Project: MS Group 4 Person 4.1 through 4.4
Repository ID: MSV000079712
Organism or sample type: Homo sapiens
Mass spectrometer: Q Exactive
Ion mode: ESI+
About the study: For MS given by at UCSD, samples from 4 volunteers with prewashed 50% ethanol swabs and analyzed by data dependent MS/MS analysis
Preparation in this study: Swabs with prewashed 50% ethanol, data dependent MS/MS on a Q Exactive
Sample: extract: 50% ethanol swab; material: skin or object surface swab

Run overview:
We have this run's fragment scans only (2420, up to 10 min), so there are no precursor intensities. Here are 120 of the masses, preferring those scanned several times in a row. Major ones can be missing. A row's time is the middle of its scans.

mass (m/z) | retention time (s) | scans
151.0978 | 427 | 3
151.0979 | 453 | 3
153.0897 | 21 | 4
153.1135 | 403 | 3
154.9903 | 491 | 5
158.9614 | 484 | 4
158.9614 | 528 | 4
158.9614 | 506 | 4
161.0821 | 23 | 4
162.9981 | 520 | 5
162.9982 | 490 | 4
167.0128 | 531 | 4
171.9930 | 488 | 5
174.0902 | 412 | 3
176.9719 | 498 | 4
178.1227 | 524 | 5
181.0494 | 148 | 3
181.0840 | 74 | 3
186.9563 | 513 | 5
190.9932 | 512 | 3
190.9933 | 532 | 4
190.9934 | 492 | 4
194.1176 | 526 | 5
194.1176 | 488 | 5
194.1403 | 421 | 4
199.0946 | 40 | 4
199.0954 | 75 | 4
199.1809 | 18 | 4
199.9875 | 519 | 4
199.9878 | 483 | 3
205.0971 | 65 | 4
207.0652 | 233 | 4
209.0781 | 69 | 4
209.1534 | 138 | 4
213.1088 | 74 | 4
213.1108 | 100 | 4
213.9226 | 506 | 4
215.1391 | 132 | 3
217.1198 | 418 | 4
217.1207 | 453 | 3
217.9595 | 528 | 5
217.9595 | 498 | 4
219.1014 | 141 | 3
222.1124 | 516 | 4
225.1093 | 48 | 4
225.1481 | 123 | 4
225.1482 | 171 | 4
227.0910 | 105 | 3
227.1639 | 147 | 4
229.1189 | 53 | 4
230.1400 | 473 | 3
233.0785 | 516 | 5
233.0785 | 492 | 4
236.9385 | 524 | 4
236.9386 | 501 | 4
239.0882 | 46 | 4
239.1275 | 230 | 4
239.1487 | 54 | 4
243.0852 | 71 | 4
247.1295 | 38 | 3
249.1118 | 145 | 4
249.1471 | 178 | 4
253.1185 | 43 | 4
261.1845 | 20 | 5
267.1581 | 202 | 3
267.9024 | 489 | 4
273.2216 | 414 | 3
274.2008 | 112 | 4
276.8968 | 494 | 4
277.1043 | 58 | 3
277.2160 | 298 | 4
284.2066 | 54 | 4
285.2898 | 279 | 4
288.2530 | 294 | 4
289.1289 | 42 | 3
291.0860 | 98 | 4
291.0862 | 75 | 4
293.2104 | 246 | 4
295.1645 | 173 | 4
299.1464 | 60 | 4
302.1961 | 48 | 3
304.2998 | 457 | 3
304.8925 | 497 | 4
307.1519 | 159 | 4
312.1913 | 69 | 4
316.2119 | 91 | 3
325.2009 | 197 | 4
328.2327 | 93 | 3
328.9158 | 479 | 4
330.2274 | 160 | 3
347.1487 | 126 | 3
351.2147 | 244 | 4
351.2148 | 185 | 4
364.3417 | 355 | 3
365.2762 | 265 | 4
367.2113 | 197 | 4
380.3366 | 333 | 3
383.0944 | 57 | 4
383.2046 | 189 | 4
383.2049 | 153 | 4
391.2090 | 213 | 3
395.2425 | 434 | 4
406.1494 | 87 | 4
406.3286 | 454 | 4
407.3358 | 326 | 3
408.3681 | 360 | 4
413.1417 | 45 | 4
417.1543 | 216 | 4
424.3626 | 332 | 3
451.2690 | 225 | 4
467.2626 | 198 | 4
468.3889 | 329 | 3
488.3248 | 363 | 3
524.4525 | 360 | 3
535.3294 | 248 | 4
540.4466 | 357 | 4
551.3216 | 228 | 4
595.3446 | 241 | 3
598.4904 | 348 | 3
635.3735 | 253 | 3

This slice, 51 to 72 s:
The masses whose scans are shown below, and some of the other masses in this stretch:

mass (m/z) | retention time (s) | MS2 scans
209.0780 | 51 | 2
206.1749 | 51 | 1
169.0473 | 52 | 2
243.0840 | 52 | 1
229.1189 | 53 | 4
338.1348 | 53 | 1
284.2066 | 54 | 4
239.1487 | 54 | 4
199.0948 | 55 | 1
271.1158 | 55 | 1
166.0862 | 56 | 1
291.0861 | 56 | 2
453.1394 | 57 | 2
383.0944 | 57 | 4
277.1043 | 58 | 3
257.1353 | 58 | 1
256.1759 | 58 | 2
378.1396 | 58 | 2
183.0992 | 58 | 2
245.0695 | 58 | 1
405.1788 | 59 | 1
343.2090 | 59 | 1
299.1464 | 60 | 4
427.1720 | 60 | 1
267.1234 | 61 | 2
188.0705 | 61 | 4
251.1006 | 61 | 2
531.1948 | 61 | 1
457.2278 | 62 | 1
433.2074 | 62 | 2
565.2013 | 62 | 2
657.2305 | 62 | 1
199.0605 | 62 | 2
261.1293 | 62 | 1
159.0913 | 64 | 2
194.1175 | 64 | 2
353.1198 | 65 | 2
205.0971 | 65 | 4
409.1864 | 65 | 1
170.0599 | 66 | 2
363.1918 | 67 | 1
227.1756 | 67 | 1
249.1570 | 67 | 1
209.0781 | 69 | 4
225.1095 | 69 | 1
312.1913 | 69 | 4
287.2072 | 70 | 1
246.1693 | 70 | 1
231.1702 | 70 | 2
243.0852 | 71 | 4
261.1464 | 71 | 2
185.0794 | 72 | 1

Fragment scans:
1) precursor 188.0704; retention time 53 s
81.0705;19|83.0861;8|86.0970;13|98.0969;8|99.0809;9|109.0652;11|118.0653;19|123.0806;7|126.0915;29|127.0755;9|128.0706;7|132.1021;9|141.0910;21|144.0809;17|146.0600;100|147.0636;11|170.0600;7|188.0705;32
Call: Composition C11H10NO2+; not identified further.
Peaks: m/z 118.0653 C8H8N+ | m/z 144.0809 C10H10N+ | m/z 146.0600 C9H8NO+ | m/z 170.0600 C11H8NO+ | m/z 188.0705 C11H10NO2+ precursor

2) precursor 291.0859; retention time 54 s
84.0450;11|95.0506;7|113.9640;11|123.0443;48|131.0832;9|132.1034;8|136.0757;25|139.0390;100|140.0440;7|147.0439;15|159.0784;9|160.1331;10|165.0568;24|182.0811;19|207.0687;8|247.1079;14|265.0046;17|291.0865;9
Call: [M+H]+ of C15H14O6; best candidate, uncertain: epicatechin, Oc1cc(O)c2c(c1)OC(c1ccc(O)c(O)c1)C(O)C2.
Peaks: m/z 123.0443 C7H7O2+ | m/z 139.0390 C7H7O3+ | m/z 147.0439 C9H7O2+ | m/z 291.0865 C15H15O6+ precursor
Chance of each structure for C15H14O6 [M+H]+: epicatechin, Oc1cc(O)c2c(c1)OC(c1ccc(O)c(O)c1)C(O)C2 (0.58) | Oc1cc(O)c(CC2OC2c2ccc(O)c(O)c2)c(O)c1 (0.03) | 2-(2,3-dihydroxyphenyl)-3,4-dihydro-2H-chromene-3,5,7-triol, Oc1cc(O)c2c(c1)OC(c1cccc(O)c1O)C(O)C2 (0.03) | other (0.36)

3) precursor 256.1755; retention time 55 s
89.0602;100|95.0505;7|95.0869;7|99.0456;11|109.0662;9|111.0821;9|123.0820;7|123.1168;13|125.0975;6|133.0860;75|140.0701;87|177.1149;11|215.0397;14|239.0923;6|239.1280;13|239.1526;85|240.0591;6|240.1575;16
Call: Composition C10H26NO6+; not identified further. This ion alone may not settle the call.
Peaks: m/z 89.0602 C4H9O2+ | m/z 123.1168 C9H15+ | m/z 133.0860 C6H13O3+

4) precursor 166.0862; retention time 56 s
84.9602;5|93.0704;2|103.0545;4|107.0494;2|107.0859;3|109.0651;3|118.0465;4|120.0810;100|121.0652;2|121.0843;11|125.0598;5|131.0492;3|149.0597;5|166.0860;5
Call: Composition C9H12NO2+; not identified further. Likely class: Carboxylic acids and derivatives.
Peaks: m/z 120.0810 C8H10N+ | m/z 125.0598 C7H9O2+ | m/z 149.0597 C9H9O2+ | m/z 166.0860 C9H12NO2+ precursor

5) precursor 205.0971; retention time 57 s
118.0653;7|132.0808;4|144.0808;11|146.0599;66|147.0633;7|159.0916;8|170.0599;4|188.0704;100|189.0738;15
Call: Neutral formula C11H12N2O2 ([M+H]+); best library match Tryptophan, SMILES NC(Cc1c[nH]c2ccccc12)C(=O)O. Ambiguous: O=C(O)CNCc1c[nH]c2ccccc12 fits too.
Peaks: m/z 118.0653 C8H8N+ | m/z 132.0808 C9H10N+ | m/z 144.0808 C10H10N+ | m/z 146.0599 C9H8NO+ | m/z 159.0916 C10H11N2+ | m/z 170.0599 C11H8NO+ | m/z 188.0704 C11H10NO2+

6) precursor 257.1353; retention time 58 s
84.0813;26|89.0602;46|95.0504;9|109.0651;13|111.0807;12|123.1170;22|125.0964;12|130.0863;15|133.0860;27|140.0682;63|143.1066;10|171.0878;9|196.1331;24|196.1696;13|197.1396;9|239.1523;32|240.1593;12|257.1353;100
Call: By mass alone: 171.0878 C6H11N4O2+, 143.1066 C8H15O2+, 133.0860 C6H13O3+, 89.0602 C4H9O2+. Commonly read as 133.0860 (polyethylene glycol unit), 89.0602 (polyethylene glycol unit), though other structures fit.

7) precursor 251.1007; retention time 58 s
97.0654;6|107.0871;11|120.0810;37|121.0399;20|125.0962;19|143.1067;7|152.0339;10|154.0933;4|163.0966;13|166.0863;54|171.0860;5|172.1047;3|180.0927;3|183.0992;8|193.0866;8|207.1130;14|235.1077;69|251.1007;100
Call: Ion C10H16N2NaO4+, likely [M+Na]+ of C10H16N2O4; structure open. This ion alone may not settle the call.
Peaks: m/z 97.0654 C6H9O+ | m/z 120.0810 C8H10N+ | m/z 121.0399 C6H5N2O+ | m/z 125.0962 C8H13O+ | m/z 143.1067 C8H15O2+ | m/z 152.0339 C7H6NO3+ | m/z 163.0966 C7H15O4+ | m/z 166.0863 C9H12NO2+ | m/z 183.0992 C8H16NaO3+ | m/z 251.1007 C10H16N2NaO4+ precursor

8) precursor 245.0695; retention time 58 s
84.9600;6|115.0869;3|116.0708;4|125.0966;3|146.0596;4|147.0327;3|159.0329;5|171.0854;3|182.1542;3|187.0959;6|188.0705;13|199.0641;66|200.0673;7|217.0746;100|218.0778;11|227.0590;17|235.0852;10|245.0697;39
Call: Likely metal adduct ion.

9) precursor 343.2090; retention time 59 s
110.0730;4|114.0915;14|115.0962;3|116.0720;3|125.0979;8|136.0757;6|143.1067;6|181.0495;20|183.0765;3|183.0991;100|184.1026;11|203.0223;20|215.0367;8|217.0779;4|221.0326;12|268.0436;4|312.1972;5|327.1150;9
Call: Best ion formula, uncertain: C16H32NaO6+.
Peaks: m/z 143.1067 C8H15O2+ | m/z 183.0991 C8H16NaO3+

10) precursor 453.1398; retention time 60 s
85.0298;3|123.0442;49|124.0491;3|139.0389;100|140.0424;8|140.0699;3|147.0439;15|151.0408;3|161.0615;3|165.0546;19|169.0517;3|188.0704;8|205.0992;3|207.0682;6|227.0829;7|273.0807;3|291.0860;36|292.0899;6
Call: [M+H]+ of C21H24O11; a weak lead is Catechin 7-O-glucopyranoside, OCC1OC(Oc2cc(O)c3c(c2)OC(c2ccc(O)c(O)c2)C(O)C3)C(O)C(O)C1O or something close to it. Likely class: Flavonoids.
Peaks: m/z 123.0442 C7H7O2+ | m/z 139.0389 C7H7O3+ | m/z 147.0439 C9H7O2+ | m/z 165.0546 C9H9O3+ | m/z 291.0860 C15H15O6+

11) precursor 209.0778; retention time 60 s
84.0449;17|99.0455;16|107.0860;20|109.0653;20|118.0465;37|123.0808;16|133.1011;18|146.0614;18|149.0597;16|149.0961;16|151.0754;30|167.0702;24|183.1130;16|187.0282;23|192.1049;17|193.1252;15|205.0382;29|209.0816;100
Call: By mass alone: 123.0808 C8H11O+, 109.0653 C7H9O+, 107.0860 C8H11+.

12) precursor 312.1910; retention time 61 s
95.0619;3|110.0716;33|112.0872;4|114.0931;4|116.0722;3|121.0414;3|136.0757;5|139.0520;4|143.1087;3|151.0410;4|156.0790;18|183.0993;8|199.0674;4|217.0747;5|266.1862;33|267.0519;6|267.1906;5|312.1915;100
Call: Ion C15H26N3O4+, likely [M+H]+ of C15H25N3O4; structure open. Likely class: Carboxylic acids and derivatives.
Peaks: m/z 110.0716 C5H8N3+ | m/z 112.0872 C5H10N3+ | m/z 136.0757 C8H10NO+ | m/z 183.0993 C8H13N3O2+• | m/z 266.1862 C14H24N3O2+ | m/z 312.1915 C15H26N3O4+ precursor

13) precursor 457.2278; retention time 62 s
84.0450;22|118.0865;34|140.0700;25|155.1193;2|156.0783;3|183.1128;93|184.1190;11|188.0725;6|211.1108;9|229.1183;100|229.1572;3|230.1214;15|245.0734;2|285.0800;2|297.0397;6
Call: Best ion formula, uncertain: C20H33N4O8+. Likely class: Carboxylic acids and derivatives.
Peaks: m/z 84.0450 C4H6NO+ | m/z 118.0865 C5H12NO2+ | m/z 140.0700 C7H10NO2+ | m/z 183.1128 C9H15N2O2+ | m/z 229.1183 C10H17N2O4+

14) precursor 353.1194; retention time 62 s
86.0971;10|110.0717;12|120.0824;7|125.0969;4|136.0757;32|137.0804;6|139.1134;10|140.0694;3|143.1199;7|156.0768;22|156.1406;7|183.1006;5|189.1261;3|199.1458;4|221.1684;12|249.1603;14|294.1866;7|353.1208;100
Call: By mass alone: 156.0768 C6H10N3O2+, 136.0757 C8H10NO+, 86.0971 C5H12N+. Commonly read as 136.0757 (tyrosine immonium), 86.0971 (leucine or isoleucine immonium), though other structures fit.

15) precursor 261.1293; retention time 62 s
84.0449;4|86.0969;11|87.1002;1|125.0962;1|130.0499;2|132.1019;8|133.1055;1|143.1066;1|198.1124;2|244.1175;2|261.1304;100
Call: By mass alone: 125.0962 C8H13O+.

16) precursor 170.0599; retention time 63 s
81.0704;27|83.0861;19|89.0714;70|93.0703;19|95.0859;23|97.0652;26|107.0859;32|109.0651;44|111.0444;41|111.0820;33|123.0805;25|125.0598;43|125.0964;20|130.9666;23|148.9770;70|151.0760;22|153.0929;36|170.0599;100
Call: Composition C11H8NO+; not identified further. This ion alone may not settle the call. Some main peaks are unassigned, so the spectrum may be mixed.

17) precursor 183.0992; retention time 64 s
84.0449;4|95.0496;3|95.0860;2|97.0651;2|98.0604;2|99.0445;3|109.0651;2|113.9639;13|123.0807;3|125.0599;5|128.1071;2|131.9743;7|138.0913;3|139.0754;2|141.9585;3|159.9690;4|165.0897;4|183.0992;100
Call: Mass differences fit H2O to 165.0897. By mass alone: 138.0913 C8H12NO+, 125.0599 C7H9O2+, 109.0651 C7H9O+.

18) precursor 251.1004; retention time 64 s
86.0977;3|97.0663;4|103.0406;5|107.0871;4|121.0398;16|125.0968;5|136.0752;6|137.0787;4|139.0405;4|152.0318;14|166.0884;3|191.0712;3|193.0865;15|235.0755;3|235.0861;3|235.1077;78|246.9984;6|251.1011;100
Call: Composition C10H16N2NaO4+; not identified further. This ion alone may not settle the call.

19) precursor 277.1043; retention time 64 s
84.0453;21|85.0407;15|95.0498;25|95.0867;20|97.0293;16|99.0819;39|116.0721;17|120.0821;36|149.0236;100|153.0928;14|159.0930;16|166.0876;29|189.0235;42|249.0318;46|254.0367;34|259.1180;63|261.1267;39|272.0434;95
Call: By mass alone: 95.0498 C6H7O+.

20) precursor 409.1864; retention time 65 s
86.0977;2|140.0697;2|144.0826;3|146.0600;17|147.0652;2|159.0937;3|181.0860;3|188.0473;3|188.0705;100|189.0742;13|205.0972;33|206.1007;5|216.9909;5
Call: Appears at about the same time as scan 5, and the two masses fit one molecule, C11H12N2O2, as [M+H]+ there and [2M+H]+ here. That would make the ion C22H25N4O4+.
Peaks: m/z 146.0600 C9H8NO+ | m/z 188.0705 C11H10NO2+ | m/z 205.0972 C11H13N2O2+

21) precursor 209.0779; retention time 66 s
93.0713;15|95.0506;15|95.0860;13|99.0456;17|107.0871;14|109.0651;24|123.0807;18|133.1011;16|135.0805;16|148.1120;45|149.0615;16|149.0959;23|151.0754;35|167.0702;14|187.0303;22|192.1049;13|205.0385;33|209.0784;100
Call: By mass alone: 123.0807 C8H11O+, 109.0651 C7H9O+, 95.0860 C7H11+.

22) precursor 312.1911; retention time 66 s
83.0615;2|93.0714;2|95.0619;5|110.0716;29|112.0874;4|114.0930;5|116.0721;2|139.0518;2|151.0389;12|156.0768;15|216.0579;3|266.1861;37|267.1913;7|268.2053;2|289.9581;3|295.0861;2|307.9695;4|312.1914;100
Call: Ion C15H26N3O4+, likely [M+H]+ of C15H25N3O4; structure open. Likely class: Carboxylic acids and derivatives.
Peaks: m/z 110.0716 C5H8N3+ | m/z 112.0874 C5H10N3+ | m/z 151.0389 C8H7O3+ | m/z 156.0768 C6H10N3O2+ | m/z 266.1861 C14H24N3O2+ | m/z 312.1914 C15H26N3O4+ precursor

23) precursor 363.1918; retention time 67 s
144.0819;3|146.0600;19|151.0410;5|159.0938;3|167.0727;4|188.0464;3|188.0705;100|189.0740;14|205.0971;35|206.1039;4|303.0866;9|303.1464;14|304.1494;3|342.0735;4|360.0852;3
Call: Level 3: related to the [M+H]+ ion of Trp-C7:0, CCCCCCC(=O)NC(Cc1c[nH]c2ccccc12)C(=O)O, with +CH2O2 (+46.0055 Da). 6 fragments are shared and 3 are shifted. Likely C19H26N2O5, observed as [M+H]+. Treat the relationship as a lead only.
Peaks: m/z 146.0600 C9H8NO+ | m/z 188.0705 C11H10NO2+ | m/z 205.0971 C11H13N2O2+

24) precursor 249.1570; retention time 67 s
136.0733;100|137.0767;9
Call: Composition C12H22N2NaO2+; not identified further.
Peaks: m/z 136.0733 C6H11NNaO+

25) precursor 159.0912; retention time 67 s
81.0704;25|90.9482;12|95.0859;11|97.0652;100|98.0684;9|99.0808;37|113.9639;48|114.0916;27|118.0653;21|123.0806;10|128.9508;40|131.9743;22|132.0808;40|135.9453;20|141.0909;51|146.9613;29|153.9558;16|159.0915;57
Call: Mass differences fit HCN to 132.0808. By mass alone: 132.0808 C9H10N+, 118.0653 C8H8N+, 99.0808 C6H11O+, 97.0652 C6H9O+, 95.0859 C7H11+, 81.0704 C6H9+.

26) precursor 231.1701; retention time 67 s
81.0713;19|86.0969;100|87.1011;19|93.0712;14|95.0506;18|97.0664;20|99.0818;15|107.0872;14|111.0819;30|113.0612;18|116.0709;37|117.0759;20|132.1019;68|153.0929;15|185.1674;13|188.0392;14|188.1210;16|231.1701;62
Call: Ion C11H23N2O3+, likely [M+H]+ of C11H22N2O3; structure open.

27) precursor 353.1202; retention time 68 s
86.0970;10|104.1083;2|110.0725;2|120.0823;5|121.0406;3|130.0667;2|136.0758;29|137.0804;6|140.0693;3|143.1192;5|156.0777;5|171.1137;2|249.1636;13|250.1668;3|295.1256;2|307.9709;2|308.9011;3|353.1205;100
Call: By mass alone: 136.0758 C8H10NO+, 86.0970 C5H12N+. Commonly read as 136.0758 (tyrosine immonium), though other structures fit.

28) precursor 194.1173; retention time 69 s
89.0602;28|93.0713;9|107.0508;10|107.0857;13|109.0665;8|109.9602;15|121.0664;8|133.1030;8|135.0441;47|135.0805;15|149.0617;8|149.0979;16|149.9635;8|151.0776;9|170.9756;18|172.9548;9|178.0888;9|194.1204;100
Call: Mass differences fit C3H9N to 135.0441. By mass alone: 135.0805 C9H11O+, 107.0857 C8H11+, 89.0602 C4H9O2+. Commonly read as 89.0602 (polyethylene glycol unit), though other structures fit.

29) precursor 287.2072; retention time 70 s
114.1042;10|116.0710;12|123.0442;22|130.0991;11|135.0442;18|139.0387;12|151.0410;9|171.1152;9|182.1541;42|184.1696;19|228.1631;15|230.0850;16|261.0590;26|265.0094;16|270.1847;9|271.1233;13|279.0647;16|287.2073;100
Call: By mass alone: 116.0710 C5H10NO2+.

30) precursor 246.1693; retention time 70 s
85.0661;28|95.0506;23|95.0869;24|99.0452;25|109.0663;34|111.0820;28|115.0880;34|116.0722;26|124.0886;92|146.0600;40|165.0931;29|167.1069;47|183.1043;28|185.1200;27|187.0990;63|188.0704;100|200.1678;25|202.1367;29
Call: Unknown.

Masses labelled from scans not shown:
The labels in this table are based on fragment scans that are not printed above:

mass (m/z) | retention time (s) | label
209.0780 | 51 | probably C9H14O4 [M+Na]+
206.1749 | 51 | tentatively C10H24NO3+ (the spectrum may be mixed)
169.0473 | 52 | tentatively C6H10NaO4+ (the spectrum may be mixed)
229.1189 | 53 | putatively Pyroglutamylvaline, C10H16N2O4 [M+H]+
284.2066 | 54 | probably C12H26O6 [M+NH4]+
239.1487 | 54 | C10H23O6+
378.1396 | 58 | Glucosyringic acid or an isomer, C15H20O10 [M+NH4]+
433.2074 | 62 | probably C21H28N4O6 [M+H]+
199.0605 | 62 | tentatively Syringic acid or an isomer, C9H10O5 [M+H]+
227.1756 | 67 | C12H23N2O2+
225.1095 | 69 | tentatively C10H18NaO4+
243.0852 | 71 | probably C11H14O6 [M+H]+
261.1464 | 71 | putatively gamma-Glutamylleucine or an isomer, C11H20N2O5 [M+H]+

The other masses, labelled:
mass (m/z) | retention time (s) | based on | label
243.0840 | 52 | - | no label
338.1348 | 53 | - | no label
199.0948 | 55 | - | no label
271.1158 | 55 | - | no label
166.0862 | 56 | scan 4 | C9H12NO2+
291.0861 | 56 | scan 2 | tentatively epicatechin, C15H14O6 [M+H]+
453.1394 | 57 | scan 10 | tentatively Catechin 7-O-glucopyranoside or an isomer, C21H24O11 [M+H]+
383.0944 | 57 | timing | probably [M+Na]+ of the molecule that gives 378.1396 (Glucosyringic acid or an isomer)
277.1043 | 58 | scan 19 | no label
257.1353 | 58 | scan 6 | no label
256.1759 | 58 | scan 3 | probably C10H26NO6+
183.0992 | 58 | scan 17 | no label
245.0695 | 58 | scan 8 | probably a metal adduct ion
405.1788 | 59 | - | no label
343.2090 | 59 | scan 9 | tentatively C16H32NaO6+
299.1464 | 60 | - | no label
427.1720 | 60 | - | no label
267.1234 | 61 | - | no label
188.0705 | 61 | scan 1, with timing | probably [M+H-NH3]+ of the molecule that gives 205.0971 (putatively Tryptophan or an isomer)
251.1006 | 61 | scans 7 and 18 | probably C10H16N2O4 [M+Na]+
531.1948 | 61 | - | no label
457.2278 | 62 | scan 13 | tentatively C20H33N4O8+
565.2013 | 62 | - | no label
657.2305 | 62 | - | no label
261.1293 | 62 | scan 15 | no label
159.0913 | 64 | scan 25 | no label
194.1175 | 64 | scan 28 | no label
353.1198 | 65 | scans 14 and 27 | no label
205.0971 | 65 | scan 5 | putatively Tryptophan or an isomer, C11H12N2O2 [M+H]+
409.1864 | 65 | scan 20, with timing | probably [2M+H]+ of the molecule that gives 205.0971 (putatively Tryptophan or an isomer)
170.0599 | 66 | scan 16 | probably C11H8NO+ (the spectrum may be mixed)
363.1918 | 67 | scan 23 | probably C19H26N2O5 [M+H]+
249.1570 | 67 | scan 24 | C12H22N2NaO2+
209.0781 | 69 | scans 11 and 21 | no label
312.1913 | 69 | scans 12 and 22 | probably C15H25N3O4 [M+H]+
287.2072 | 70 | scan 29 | no label
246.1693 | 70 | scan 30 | no label
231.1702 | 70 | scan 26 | probably C11H22N2O3 [M+H]+
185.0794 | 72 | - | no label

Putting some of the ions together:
- At 58 s, 2 masses probably come from one molecule, Glucosyringic acid or an isomer (C15H20O10): 378.1396 [M+NH4]+ and 383.0944 [M+Na]+.
- At 65 s, 3 masses probably come from one molecule, putatively Tryptophan or an isomer (C11H12N2O2): 205.0971 [M+H]+, 409.1864 [2M+H]+ and 188.0705 [M+H-NH3]+.